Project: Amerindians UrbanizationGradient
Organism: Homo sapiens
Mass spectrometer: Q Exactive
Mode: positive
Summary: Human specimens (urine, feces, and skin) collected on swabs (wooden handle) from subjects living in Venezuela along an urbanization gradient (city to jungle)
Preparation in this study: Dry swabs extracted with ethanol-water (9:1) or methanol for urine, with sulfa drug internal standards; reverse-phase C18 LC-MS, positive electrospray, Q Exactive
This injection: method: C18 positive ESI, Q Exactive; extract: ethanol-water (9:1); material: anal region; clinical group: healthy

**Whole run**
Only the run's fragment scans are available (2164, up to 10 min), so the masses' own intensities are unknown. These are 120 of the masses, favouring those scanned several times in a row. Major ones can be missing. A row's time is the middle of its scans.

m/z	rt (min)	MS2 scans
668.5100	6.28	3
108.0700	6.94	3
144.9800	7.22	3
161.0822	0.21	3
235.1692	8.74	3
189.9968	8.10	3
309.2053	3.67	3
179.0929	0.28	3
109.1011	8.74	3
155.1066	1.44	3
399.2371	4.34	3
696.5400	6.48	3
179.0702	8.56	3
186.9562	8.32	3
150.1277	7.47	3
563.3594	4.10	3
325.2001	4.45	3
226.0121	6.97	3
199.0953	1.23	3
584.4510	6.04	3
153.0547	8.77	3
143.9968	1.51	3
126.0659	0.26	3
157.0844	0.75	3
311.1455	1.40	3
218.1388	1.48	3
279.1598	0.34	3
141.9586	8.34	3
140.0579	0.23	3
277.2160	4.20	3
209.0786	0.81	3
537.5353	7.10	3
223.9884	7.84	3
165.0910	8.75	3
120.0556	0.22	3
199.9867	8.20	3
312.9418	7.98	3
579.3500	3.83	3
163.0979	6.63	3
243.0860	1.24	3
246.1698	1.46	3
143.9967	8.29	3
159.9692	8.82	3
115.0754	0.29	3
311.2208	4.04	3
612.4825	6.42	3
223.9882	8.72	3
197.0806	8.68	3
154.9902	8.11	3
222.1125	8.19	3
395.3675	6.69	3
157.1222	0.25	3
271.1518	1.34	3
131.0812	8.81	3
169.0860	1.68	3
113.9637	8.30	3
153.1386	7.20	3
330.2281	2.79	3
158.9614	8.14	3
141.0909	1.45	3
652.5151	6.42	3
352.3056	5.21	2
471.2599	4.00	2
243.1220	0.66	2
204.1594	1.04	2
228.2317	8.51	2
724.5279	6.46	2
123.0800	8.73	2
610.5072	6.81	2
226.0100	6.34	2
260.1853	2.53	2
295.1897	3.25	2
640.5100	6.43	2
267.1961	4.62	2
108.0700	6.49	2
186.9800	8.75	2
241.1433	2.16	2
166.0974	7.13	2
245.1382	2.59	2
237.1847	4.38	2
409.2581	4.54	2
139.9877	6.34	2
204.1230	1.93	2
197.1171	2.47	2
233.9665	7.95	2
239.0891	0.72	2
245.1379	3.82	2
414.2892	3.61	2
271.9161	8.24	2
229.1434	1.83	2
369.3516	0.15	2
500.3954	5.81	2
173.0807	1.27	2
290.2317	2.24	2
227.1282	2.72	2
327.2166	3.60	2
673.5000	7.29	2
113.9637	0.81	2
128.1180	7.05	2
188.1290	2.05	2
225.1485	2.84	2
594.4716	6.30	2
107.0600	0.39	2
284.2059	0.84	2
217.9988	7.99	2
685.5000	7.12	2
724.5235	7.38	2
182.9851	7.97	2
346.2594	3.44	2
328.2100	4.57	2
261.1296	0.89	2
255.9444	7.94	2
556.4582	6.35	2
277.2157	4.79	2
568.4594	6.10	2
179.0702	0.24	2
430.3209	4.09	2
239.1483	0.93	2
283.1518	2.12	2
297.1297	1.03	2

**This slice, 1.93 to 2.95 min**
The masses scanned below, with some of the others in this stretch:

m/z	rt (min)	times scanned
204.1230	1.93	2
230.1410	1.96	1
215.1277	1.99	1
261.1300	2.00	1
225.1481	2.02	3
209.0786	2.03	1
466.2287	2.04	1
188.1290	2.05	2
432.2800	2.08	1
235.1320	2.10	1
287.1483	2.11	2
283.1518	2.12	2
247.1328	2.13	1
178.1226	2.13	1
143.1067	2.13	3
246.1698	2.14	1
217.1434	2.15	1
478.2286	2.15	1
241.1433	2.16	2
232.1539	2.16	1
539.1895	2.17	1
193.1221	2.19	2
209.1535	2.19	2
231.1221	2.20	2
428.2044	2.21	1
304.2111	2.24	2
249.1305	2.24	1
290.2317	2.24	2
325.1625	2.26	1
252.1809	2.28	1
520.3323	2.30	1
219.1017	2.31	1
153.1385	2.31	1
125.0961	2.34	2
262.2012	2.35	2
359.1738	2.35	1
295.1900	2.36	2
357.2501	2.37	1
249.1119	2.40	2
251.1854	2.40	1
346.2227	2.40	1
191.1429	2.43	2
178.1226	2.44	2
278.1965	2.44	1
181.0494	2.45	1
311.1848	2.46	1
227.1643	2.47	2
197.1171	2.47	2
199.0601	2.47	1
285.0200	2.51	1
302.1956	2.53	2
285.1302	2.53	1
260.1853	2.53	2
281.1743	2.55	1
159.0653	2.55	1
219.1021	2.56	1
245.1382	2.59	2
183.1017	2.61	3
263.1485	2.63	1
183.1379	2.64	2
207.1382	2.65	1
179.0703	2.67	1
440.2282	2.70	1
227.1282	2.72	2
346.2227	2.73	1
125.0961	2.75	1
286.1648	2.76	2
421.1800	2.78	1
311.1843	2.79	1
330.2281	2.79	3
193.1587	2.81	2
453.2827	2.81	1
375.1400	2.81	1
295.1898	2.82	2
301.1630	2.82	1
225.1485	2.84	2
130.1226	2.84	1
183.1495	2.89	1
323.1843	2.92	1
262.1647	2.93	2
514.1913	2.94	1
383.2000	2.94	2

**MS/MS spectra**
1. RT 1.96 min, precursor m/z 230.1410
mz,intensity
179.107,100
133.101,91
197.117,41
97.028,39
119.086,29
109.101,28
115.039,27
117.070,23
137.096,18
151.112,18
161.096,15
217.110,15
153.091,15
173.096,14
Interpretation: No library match. No confident formula. Low-mass fragments fit 109.101 C8H13+.

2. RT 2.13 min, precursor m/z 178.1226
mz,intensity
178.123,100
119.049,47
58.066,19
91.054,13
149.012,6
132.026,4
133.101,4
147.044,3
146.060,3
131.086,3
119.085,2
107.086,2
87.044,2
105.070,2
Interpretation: The ion is C11H16NO+.
Ranked candidates for C11H16NO [M]+: (2-formylphenyl)methyl-trimethylazanium, C[N+](C)(C)Cc1ccccc1C=O, p=0.16; trimethyl(phenacyl)azanium, C[N+](C)(C)CC(=O)c1ccccc1, p=0.09; (3-formylphenyl)methyl-trimethylazanium, C[N+](C)(C)Cc1cccc(C=O)c1, p=0.06; none of these, p=0.69
Assigned peaks: m/z 58.066 C3H8N+; m/z 91.054 C7H7+ loss of C4H9NO; m/z 105.070 C8H9+ loss of C3H7NO; m/z 107.086 C8H11+ loss of C3H5NO; m/z 119.049 C8H7O+ loss of C3H9N; m/z 119.085 C9H11+ loss of C2H5NO; m/z 131.086 C10H11+ loss of CH5NO; m/z 178.123 C11H16NO+ precursor

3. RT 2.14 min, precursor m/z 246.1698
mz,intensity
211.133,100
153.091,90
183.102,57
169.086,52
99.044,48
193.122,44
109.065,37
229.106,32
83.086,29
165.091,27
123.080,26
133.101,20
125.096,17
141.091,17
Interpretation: Likely formula C12H20O4 ([M+NH4]+, ion C12H24NO4+).
Assigned peaks: m/z 83.086 C6H11+; m/z 99.044 C5H7O2+; m/z 109.065 C7H9O+; m/z 141.091 C8H13O2+; m/z 153.091 C9H13O2+; m/z 165.091 C10H13O2+; m/z 169.086 C9H13O3+; m/z 183.102 C10H15O3+; m/z 193.122 C12H17O2+ loss of 2 H2O + NH3; m/z 211.133 C12H19O3+ loss of H2O + NH3

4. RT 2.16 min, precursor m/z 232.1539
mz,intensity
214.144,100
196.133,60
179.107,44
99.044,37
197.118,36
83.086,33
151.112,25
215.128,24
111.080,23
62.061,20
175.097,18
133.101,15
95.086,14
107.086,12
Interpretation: The ion is C11H22NO4+.
Assigned peaks: m/z 83.086 C6H11+; m/z 95.086 C7H11+; m/z 99.044 C5H7O2+; m/z 107.086 C8H11+; m/z 111.080 C7H11O+; m/z 151.112 C10H15O+; m/z 175.097 C8H15O4+ loss of C3H7N; m/z 179.107 C11H15O2+ loss of 2 H2O + NH3; m/z 196.133 C11H18NO2+ loss of 2 H2O; m/z 197.118 C11H17O3+ loss of H2O + NH3; m/z 214.144 C11H20NO3+ loss of H2O; m/z 215.128 C11H19O4+ loss of NH3

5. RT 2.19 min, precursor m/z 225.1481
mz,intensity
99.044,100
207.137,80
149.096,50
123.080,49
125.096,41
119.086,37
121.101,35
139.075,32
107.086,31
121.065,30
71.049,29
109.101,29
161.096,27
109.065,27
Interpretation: Likely formula C13H20O3 ([M+H]+, ion C13H21O3+).
Assigned peaks: m/z 71.049 C4H7O+; m/z 99.044 C5H7O2+; m/z 107.086 C8H11+; m/z 109.065 C7H9O+; m/z 109.101 C8H13+; m/z 119.086 C9H11+; m/z 121.065 C8H9O+; m/z 139.075 C8H11O2+ loss of C5H10O; m/z 149.096 C10H13O+ loss of C3H8O2; m/z 161.096 C11H13O+; m/z 207.137 C13H19O2+ loss of H2O

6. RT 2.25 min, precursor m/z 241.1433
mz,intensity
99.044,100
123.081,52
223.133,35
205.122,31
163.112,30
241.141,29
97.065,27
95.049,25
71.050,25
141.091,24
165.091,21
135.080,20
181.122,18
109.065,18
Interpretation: The ion is C13H21O4+.
Ranked candidates for C13H20O4 [M+H]+: tridecane-2,5,8,11-tetrone, CCC(=O)CCC(=O)CCC(=O)CCC(C)=O, p=0.10; tridecane-2,5,8,12-tetrone, CC(=O)CCCC(=O)CCC(=O)CCC(C)=O, p=0.06; tridecane-2,5,9,12-tetrone, CC(=O)CCC(=O)CCCC(=O)CCC(C)=O, p=0.06; none of these, p=0.78
Assigned peaks: m/z 71.050 C4H7O+; m/z 95.049 C6H7O+; m/z 97.065 C6H9O+; m/z 99.044 C5H7O2+; m/z 109.065 C7H9O+; m/z 141.091 C8H13O2+; m/z 163.112 C11H15O+ loss of C2H6O3; m/z 165.091 C10H13O2+ loss of C3H8O2; m/z 181.122 C11H17O2+ loss of C2H4O2; m/z 205.122 C13H17O2+ loss of 2 H2O; m/z 223.133 C13H19O3+ loss of H2O; m/z 241.141 C13H21O4+ precursor

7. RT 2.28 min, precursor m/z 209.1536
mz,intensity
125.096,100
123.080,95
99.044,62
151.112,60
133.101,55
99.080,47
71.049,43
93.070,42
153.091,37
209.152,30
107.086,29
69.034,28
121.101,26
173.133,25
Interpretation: The ion is C13H21O2+.
Assigned peaks: m/z 69.034 C4H5O+; m/z 71.049 C4H7O+; m/z 93.070 C7H9+; m/z 99.044 C5H7O2+; m/z 99.080 C6H11O+; m/z 107.086 C8H11+; m/z 151.112 C10H15O+ loss of C3H6O; m/z 153.091 C9H13O2+ loss of C4H8; m/z 173.133 C13H17+ loss of 2 H2O; m/z 209.152 C13H21O2+ precursor

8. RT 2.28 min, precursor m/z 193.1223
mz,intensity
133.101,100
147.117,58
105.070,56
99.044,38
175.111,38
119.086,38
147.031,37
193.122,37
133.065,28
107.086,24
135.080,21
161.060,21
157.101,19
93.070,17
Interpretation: Comes out with scan 3, and the two masses fit one molecule, C12H20O4, as [M+NH4]+ there and [M+H-2H2O]+ here. The ion is then C12H17O2+.
Assigned peaks: m/z 93.070 C7H9+; m/z 99.044 C5H7O2+ loss of C7H10; m/z 105.070 C8H9+ loss of C4H8O2; m/z 107.086 C8H11+ loss of C4H6O2; m/z 119.086 C9H11+ loss of C3H6O2; m/z 133.065 C9H9O+ loss of C3H8O; m/z 147.117 C11H15+ loss of CH2O2; m/z 157.101 C12H13+ loss of 2 H2O; m/z 175.111 C12H15O+ loss of H2O; m/z 193.122 C12H17O2+ precursor

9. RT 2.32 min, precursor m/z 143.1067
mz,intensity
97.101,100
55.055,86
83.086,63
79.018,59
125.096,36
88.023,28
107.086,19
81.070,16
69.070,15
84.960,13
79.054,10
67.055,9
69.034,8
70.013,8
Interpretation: The ion is C8H15O2+. Possibly formed in the source.
Assigned peaks: m/z 55.055 C4H7+ loss of C4H8O2; m/z 67.055 C5H7+ loss of C3H8O2; m/z 69.034 C4H5O+ loss of C4H10O; m/z 69.070 C5H9+ loss of C3H6O2; m/z 79.054 C6H7+; m/z 81.070 C6H9+ loss of C2H6O2; m/z 83.086 C6H11+ loss of C2H4O2; m/z 97.101 C7H13+ loss of CH2O2; m/z 107.086 C8H11+ loss of 2 H2O

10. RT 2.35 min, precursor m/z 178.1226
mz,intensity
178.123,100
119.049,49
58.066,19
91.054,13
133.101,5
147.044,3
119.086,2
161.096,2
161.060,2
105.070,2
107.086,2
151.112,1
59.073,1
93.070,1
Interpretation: The ion is C11H16NO+.
Ranked candidates for C11H16NO [M]+: (2-formylphenyl)methyl-trimethylazanium, C[N+](C)(C)Cc1ccccc1C=O, p=0.16; trimethyl(phenacyl)azanium, C[N+](C)(C)CC(=O)c1ccccc1, p=0.09; (3-formylphenyl)methyl-trimethylazanium, C[N+](C)(C)Cc1cccc(C=O)c1, p=0.06; none of these, p=0.69
Assigned peaks: m/z 58.066 C3H8N+; m/z 91.054 C7H7+ loss of C4H9NO; m/z 105.070 C8H9+ loss of C3H7NO; m/z 119.049 C8H7O+ loss of C3H9N; m/z 119.086 C9H11+ loss of C2H5NO; m/z 161.096 C11H13O+ loss of NH3; m/z 178.123 C11H16NO+ precursor

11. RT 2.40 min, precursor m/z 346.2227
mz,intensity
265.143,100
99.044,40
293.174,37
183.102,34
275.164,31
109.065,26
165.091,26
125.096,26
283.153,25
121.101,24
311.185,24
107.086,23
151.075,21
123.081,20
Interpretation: Likely formula C17H28O6 ([M+NH4]+, ion C17H32NO6+).
Assigned peaks: m/z 99.044 C5H7O2+; m/z 107.086 C8H11+; m/z 109.065 C7H9O+; m/z 151.075 C9H11O2+; m/z 165.091 C10H13O2+; m/z 183.102 C10H15O3+; m/z 265.143 C15H21O4+; m/z 275.164 C17H23O3+; m/z 283.153 C15H23O5+; m/z 293.174 C17H25O4+ loss of 2 H2O + NH3; m/z 311.185 C17H27O5+ loss of H2O + NH3

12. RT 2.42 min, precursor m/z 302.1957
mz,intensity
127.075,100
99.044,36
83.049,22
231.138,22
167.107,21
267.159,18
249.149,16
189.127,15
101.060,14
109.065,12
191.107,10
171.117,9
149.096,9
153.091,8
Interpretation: Likely formula C15H24O5 ([M+NH4]+, ion C15H28NO5+).
Ranked candidates for C15H24O5 [M+NH4]+: 14-hydroxypentadecane-2,5,8,11-tetrone, CC(=O)CCC(=O)CCC(=O)CCC(=O)CCC(C)O, p=0.15; none of these, p=0.85
Assigned peaks: m/z 83.049 C5H7O+; m/z 99.044 C5H7O2+; m/z 101.060 C5H9O2+; m/z 109.065 C7H9O+; m/z 127.075 C7H11O2+; m/z 149.096 C10H13O+; m/z 153.091 C9H13O2+; m/z 167.107 C10H15O2+; m/z 171.117 C13H15+; m/z 189.127 C13H17O+; m/z 191.107 C12H15O2+; m/z 231.138 C15H19O2+; m/z 249.149 C15H21O3+ loss of 2 H2O + NH3; m/z 267.159 C15H23O4+ loss of H2O + NH3

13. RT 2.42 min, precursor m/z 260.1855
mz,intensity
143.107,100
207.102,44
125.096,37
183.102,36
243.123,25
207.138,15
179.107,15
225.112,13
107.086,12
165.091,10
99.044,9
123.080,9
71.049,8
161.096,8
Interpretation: Likely formula C13H22O4 ([M+NH4]+, ion C13H26NO4+).
Assigned peaks: m/z 71.049 C4H7O+; m/z 99.044 C5H7O2+; m/z 107.086 C8H11+; m/z 143.107 C8H15O2+; m/z 161.096 C11H13O+; m/z 165.091 C10H13O2+; m/z 179.107 C11H15O2+; m/z 183.102 C10H15O3+; m/z 207.138 C13H19O2+ loss of 2 H2O + NH3

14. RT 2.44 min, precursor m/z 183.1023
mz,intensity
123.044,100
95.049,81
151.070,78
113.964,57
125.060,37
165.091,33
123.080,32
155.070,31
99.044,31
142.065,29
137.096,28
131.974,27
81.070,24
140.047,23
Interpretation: The ion is C10H15O3+. Possibly formed in the source.
Assigned peaks: m/z 81.070 C6H9+; m/z 95.049 C6H7O+ loss of C4H8O2; m/z 99.044 C5H7O2+ loss of C5H8O; m/z 123.044 C7H7O2+ loss of C3H8O; m/z 125.060 C7H9O2+ loss of C3H6O; m/z 137.096 C9H13O+ loss of CH2O2; m/z 140.047 C7H8O3+•; m/z 155.070 C8H11O3+ loss of C2H4; m/z 165.091 C10H13O2+ loss of H2O

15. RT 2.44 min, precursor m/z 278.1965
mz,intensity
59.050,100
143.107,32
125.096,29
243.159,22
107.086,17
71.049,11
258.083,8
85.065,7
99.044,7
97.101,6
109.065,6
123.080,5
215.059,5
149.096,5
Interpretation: Likely formula C13H24O5 ([M+NH4]+, ion C13H28NO5+).
Assigned peaks: m/z 59.050 C3H7O+; m/z 71.049 C4H7O+; m/z 85.065 C5H9O+; m/z 97.101 C7H13+; m/z 99.044 C5H7O2+; m/z 107.086 C8H11+; m/z 109.065 C7H9O+; m/z 143.107 C8H15O2+; m/z 149.096 C10H13O+; m/z 243.159 C13H23O4+ loss of H2O + NH3

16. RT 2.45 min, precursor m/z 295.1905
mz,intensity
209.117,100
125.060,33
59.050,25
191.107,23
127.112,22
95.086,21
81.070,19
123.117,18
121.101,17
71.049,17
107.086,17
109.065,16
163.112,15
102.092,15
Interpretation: Likely formula C17H26O4 ([M+H]+, ion C17H27O4+).
Assigned peaks: m/z 59.050 C3H7O+; m/z 71.049 C4H7O+; m/z 81.070 C6H9+; m/z 95.086 C7H11+; m/z 107.086 C8H11+; m/z 109.065 C7H9O+; m/z 123.117 C9H15+; m/z 125.060 C7H9O2+; m/z 127.112 C8H15O+; m/z 163.112 C11H15O+; m/z 191.107 C12H15O2+; m/z 209.117 C12H17O3+ loss of C5H10O

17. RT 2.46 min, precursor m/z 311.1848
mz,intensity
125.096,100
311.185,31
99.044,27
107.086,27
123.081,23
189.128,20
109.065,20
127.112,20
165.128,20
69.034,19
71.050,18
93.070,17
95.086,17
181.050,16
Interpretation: Comes out with scan 11, and together they fit one molecule, C17H28O6, as [M+NH4]+ there and [M+H-H2O]+ here. The ion is then C17H27O5+.
Assigned peaks: m/z 69.034 C4H5O+; m/z 71.050 C4H7O+; m/z 93.070 C7H9+; m/z 95.086 C7H11+; m/z 99.044 C5H7O2+; m/z 107.086 C8H11+; m/z 109.065 C7H9O+; m/z 127.112 C8H15O+; m/z 165.128 C11H17O+; m/z 181.050 C9H9O4+; m/z 189.128 C13H17O+; m/z 311.185 C17H27O5+ precursor

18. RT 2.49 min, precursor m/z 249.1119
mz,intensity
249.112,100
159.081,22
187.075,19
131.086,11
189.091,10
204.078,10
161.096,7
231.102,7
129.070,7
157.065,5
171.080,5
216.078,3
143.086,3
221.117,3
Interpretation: The ion is C14H17O4+.
Assigned peaks: m/z 129.070 C10H9+; m/z 131.086 C10H11+; m/z 143.086 C11H11+; m/z 157.065 C11H9O+ loss of C3H8O3; m/z 159.081 C11H11O+ loss of C3H6O3; m/z 161.096 C11H13O+ loss of C3H4O3; m/z 171.080 C12H11O+ loss of C2H6O3; m/z 187.075 C12H11O2+ loss of C2H6O2; m/z 189.091 C12H13O2+ loss of C2H4O2; m/z 204.078 C12H12O3+•; m/z 216.078 C13H12O3+•; m/z 221.117 C13H17O3+ loss of CO; m/z 231.102 C14H15O3+ loss of H2O; m/z 249.112 C14H17O4+ precursor

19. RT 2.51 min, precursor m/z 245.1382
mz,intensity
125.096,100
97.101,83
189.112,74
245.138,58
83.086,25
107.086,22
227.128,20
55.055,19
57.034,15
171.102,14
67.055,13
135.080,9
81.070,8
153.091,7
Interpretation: The ion is C12H21O5+.
Assigned peaks: m/z 55.055 C4H7+; m/z 57.034 C3H5O+; m/z 67.055 C5H7+; m/z 81.070 C6H9+; m/z 83.086 C6H11+; m/z 97.101 C7H13+; m/z 107.086 C8H11+; m/z 153.091 C9H13O2+ loss of C3H8O3; m/z 171.102 C9H15O3+ loss of C3H6O2; m/z 189.112 C9H17O4+ loss of C3H4O; m/z 227.128 C12H19O4+ loss of H2O; m/z 245.138 C12H21O5+ precursor

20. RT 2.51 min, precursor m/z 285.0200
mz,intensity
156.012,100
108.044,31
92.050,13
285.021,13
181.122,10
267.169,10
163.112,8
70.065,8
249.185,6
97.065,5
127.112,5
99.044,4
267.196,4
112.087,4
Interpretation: [M+H]+ of C10H9ClN4O2S; best candidate, uncertain: Sulfachloropyridazine, Nc1ccc(S(=O)(=O)Nc2ccc(Cl)nn2)cc1. Class: Benzene and substituted derivatives.
Ranked candidates for C10H9ClN4O2S [M+H]+: Sulfachloropyridazine, Nc1ccc(S(=O)(=O)Nc2ccc(Cl)nn2)cc1, p=0.58; Sulfaclozine, Nc1ccc(S(=O)(=O)Nc2cncc(Cl)n2)cc1, p=0.34; none of these, p=0.08
Assigned peaks: m/z 70.065 C4H8N+; m/z 92.050 C6H6N+; m/z 97.065 C6H9O+; m/z 99.044 C5H7O2+; m/z 108.044 C6H6NO+; m/z 156.012 C6H6NO2S+; m/z 285.021 C10H10ClN4O2S+ precursor

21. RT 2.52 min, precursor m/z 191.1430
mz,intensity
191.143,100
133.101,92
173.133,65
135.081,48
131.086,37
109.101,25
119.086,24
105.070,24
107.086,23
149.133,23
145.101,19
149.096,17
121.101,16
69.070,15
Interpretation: The ion is C13H19O+.
Assigned peaks: m/z 69.070 C5H9+; m/z 105.070 C8H9+ loss of C5H10O; m/z 107.086 C8H11+ loss of C5H8O; m/z 109.101 C8H13+ loss of C5H6O; m/z 119.086 C9H11+ loss of C4H8O; m/z 131.086 C10H11+ loss of C3H8O; m/z 145.101 C11H13+ loss of C2H6O; m/z 149.096 C10H13O+ loss of C3H6; m/z 149.133 C11H17+ loss of C2H2O; m/z 173.133 C13H17+ loss of H2O; m/z 191.143 C13H19O+ precursor

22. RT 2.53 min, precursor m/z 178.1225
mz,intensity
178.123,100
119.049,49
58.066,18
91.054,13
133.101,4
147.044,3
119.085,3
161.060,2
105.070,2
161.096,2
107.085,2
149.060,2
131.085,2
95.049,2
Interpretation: The ion is C11H16NO+.
Ranked candidates for C11H16NO [M]+: (2-formylphenyl)methyl-trimethylazanium, C[N+](C)(C)Cc1ccccc1C=O, p=0.16; trimethyl(phenacyl)azanium, C[N+](C)(C)CC(=O)c1ccccc1, p=0.09; (3-formylphenyl)methyl-trimethylazanium, C[N+](C)(C)Cc1cccc(C=O)c1, p=0.06; none of these, p=0.69
Assigned peaks: m/z 58.066 C3H8N+; m/z 91.054 C7H7+ loss of C4H9NO; m/z 105.070 C8H9+ loss of C3H7NO; m/z 119.049 C8H7O+ loss of C3H9N; m/z 119.085 C9H11+ loss of C2H5NO; m/z 161.096 C11H13O+ loss of NH3; m/z 178.123 C11H16NO+ precursor

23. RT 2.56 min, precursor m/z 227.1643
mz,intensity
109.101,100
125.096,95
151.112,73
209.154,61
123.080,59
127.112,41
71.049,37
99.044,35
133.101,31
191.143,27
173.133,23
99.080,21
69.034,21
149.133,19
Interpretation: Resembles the [M+H]+ spectrum of 7-methylidene-10-oxo-4-propan-2-ylundec-5-enoic acid (C=C(C=CC(CCC(=O)O)C(C)C)CCC(C)=O, m/z 253.1798); the precursor differs by -C2H2. Ion C13H23O3+, neutral C13H22O3. The formula is firmer than the structure.
Assigned peaks: m/z 71.049 C4H7O+; m/z 99.044 C5H7O2+; m/z 109.101 C8H13+; m/z 127.112 C8H15O+; m/z 149.133 C11H17+ loss of C2H6O3; m/z 151.112 C10H15O+ loss of C3H8O2; m/z 173.133 C13H17+ loss of 3 H2O; m/z 191.143 C13H19O+ loss of 2 H2O; m/z 209.154 C13H21O2+ loss of H2O

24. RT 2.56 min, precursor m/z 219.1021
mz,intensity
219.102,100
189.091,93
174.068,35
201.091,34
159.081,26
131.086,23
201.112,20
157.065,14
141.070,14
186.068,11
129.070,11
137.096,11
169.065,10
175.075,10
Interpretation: The ion is C13H15O3+.
Assigned peaks: m/z 129.070 C10H9+ loss of C3H6O3; m/z 131.086 C10H11+ loss of C3H4O3; m/z 137.096 C9H13O+ loss of C4H2O2; m/z 141.070 C11H9+ loss of C2H6O3; m/z 157.065 C11H9O+ loss of C2H6O2; m/z 159.081 C11H11O+ loss of C2H4O2; m/z 169.065 C12H9O+; m/z 174.068 C11H10O2+•; m/z 175.075 C11H11O2+ loss of C2H4O; m/z 186.068 C12H10O2+•; m/z 189.091 C12H13O2+ loss of CH2O; m/z 201.091 C13H13O2+ loss of H2O; m/z 219.102 C13H15O3+ precursor

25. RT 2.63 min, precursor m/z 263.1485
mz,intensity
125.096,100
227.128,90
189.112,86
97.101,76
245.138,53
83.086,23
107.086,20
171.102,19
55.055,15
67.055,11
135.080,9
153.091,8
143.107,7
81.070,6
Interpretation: Likely the lipid MG 9:1;O2 (C12H22O6, [M+H]+).
Assigned peaks: m/z 55.055 C4H7+; m/z 67.055 C5H7+; m/z 81.070 C6H9+; m/z 83.086 C6H11+; m/z 97.101 C7H13+; m/z 107.086 C8H11+; m/z 143.107 C8H15O2+; m/z 153.091 C9H13O2+; m/z 171.102 C9H15O3+ loss of C3H8O3; m/z 189.112 C9H17O4+ loss of C3H6O2; m/z 227.128 C12H19O4+ loss of 2 H2O; m/z 245.138 C12H21O5+ loss of H2O

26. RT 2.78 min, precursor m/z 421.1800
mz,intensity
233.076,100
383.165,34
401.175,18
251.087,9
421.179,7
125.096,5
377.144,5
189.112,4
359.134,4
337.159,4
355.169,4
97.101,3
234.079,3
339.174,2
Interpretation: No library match. No confident formula. Mass differences fit HF to 401.175.

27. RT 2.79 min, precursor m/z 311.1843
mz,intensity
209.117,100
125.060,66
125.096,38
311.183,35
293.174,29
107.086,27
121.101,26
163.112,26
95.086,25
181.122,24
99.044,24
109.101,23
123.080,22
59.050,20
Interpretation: Tentative composition C17H27O5+. A better scan would help confirm this.
Assigned peaks: m/z 59.050 C3H7O+; m/z 95.086 C7H11+; m/z 99.044 C5H7O2+; m/z 107.086 C8H11+; m/z 109.101 C8H13+; m/z 125.060 C7H9O2+; m/z 163.112 C11H15O+; m/z 181.122 C11H17O2+; m/z 209.117 C12H17O3+; m/z 293.174 C17H25O4+ loss of H2O; m/z 311.183 C17H27O5+ precursor

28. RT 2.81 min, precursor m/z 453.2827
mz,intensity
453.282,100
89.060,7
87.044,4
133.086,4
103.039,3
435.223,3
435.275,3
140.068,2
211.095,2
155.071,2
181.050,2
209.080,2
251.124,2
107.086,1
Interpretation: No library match. Ranked ion formulas (unconfirmed): C23H42NaO7+, score 0.67. The first would be C23H42O7 as [M+Na]+. If C23H42NaO7+: fragment formulas: 251.124 C12H20NaO4+, 211.095 C9H16NaO4+, 209.080 C11H13O4+, 181.050 C9H9O4+, 155.071 C8H11O3+, 107.086 C8H11+, 103.039 C4H7O3+, 89.060 C4H9O2+, 87.044 C4H7O2+.

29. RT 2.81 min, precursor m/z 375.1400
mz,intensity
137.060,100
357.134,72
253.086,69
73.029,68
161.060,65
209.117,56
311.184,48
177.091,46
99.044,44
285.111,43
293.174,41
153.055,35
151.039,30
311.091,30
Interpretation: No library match. No confident formula. Low-mass fragments fit 73.029 C3H5O2+.

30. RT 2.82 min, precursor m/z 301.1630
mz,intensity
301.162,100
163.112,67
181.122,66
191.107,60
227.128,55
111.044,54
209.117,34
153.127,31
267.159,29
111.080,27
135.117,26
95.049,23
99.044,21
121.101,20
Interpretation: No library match. Ranked ion formulas (unconfirmed): C15H25O6+, score 0.84. The first would be C15H24O6 as [M+H]+. If C15H25O6+: fragments: 227.128 C12H19O4+, 209.117 C12H17O3+, 191.107 C12H15O2+, 181.122 C11H17O2+, 163.112 C11H15O+, 153.127 C10H17O+, 135.117 C10H15+, 111.080 C7H11O+, 111.044 C6H7O2+, 99.044 C5H7O2+, 95.049 C6H7O+.

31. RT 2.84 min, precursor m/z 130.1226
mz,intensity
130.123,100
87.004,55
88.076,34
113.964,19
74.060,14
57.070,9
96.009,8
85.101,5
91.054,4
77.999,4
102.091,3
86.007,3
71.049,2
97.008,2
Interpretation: Likely formula C7H15NO ([M+H]+, ion C7H16NO+).

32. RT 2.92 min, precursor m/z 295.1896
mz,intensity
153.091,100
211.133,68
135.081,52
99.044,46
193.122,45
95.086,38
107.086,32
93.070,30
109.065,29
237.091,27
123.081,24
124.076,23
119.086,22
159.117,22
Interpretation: Likely formula C17H26O4 ([M+H]+, ion C17H27O4+).
Assigned peaks: m/z 93.070 C7H9+; m/z 95.086 C7H11+; m/z 99.044 C5H7O2+; m/z 107.086 C8H11+; m/z 109.065 C7H9O+; m/z 119.086 C9H11+; m/z 153.091 C9H13O2+; m/z 159.117 C12H15+; m/z 193.122 C12H17O2+; m/z 211.133 C12H19O3+ loss of C5H8O

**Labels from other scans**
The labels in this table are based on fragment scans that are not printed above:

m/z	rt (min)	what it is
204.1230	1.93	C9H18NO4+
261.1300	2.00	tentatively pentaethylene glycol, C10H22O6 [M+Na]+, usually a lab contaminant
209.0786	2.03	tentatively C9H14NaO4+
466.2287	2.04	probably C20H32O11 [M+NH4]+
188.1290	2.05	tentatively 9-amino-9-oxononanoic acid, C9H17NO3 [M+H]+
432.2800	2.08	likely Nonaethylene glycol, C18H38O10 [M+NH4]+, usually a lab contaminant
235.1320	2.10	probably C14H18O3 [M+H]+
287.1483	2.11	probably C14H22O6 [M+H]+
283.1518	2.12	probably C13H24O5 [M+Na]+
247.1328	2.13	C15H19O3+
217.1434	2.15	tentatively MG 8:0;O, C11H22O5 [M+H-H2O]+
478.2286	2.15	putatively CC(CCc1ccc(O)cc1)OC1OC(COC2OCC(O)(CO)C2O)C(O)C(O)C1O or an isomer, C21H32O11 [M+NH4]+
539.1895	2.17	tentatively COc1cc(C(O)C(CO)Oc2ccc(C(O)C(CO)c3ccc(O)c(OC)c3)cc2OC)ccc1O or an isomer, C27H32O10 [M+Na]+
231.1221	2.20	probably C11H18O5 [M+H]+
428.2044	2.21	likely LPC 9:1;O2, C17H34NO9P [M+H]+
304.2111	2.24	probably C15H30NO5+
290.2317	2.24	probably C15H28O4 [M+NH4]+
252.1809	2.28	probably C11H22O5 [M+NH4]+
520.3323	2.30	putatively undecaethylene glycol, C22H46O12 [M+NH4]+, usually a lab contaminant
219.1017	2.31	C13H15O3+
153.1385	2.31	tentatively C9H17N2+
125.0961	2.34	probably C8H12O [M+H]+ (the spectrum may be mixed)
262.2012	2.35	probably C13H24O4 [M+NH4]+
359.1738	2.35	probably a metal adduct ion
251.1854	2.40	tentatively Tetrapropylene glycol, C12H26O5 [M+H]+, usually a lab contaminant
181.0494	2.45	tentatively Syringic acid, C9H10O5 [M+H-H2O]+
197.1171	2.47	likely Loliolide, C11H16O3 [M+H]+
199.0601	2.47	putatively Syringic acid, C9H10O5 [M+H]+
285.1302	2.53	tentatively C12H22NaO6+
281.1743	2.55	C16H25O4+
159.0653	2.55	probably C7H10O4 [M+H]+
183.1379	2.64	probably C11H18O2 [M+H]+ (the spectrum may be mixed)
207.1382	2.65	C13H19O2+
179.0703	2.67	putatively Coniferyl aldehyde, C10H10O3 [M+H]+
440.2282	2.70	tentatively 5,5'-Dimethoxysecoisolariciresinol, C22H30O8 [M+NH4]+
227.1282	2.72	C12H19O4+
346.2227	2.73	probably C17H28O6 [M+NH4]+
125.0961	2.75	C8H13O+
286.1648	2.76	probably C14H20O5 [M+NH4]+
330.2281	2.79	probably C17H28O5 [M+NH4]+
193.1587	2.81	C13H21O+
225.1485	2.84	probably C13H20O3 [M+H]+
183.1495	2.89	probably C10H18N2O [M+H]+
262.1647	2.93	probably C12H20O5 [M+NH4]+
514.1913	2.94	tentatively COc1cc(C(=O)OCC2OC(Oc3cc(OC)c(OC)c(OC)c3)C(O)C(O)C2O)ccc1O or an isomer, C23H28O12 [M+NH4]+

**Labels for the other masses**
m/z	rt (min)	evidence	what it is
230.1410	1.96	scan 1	unknown
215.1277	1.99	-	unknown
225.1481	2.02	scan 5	probably C13H20O3 [M+H]+
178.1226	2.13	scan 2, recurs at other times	C11H16NO+ (perhaps background, or a peak's tail)
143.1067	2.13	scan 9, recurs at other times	C8H15O2+ (perhaps background, or a peak's tail)
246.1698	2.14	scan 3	probably C12H20O4 [M+NH4]+
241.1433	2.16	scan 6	C13H21O4+
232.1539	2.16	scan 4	C11H22NO4+
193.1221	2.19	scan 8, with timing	probably [M+H-2H2O]+ of the molecule that gives 246.1698 (C12H20O4)
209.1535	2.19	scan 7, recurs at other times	C13H21O2+ (perhaps background, or a peak's tail)
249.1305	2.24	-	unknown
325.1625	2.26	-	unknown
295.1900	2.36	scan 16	probably C17H26O4 [M+H]+
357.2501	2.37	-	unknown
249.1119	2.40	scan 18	C14H17O4+
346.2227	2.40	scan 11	probably C17H28O6 [M+NH4]+
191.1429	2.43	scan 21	C13H19O+
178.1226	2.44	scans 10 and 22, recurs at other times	C11H16NO+ (perhaps background, or a peak's tail)
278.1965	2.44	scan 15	probably C13H24O5 [M+NH4]+
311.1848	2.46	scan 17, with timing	probably [M+H-H2O]+ of the molecule that gives 346.2227 (C17H28O6)
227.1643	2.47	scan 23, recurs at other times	probably C13H22O3 [M+H]+ (perhaps background, or a peak's tail)
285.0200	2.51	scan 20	tentatively Sulfachloropyridazine, C10H9ClN4O2S [M+H]+, often an added standard
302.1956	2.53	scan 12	probably C15H24O5 [M+NH4]+
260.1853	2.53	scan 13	probably C13H22O4 [M+NH4]+
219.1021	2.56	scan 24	C13H15O3+
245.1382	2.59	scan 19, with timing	probably [M+H-H2O]+ of the molecule that gives 263.1485 (likely MG 9:1;O2)
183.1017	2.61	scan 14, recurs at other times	C10H15O3+ (perhaps background, or a peak's tail)
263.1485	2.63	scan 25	likely MG 9:1;O2, C12H22O6 [M+H]+
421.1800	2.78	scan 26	unknown
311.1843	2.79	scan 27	tentatively C17H27O5+
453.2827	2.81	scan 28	unknown
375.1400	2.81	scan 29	unknown
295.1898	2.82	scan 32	probably C17H26O4 [M+H]+
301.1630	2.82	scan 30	unknown
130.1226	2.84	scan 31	probably C7H15NO [M+H]+
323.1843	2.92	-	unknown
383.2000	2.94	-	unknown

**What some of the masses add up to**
- At 2.14 min, 2 masses probably come from one molecule, C12H20O4: 246.1698 [M+NH4]+ and 193.1221 [M+H-2H2O]+.
- At 2.40 min, 2 masses probably come from one molecule, C17H28O6: 346.2227 [M+NH4]+ and 311.1848 [M+H-H2O]+.
- At 2.63 min, 2 masses probably come from one molecule, likely MG 9:1;O2 (C12H22O6): 263.1485 [M+H]+ and 245.1382 [M+H-H2O]+.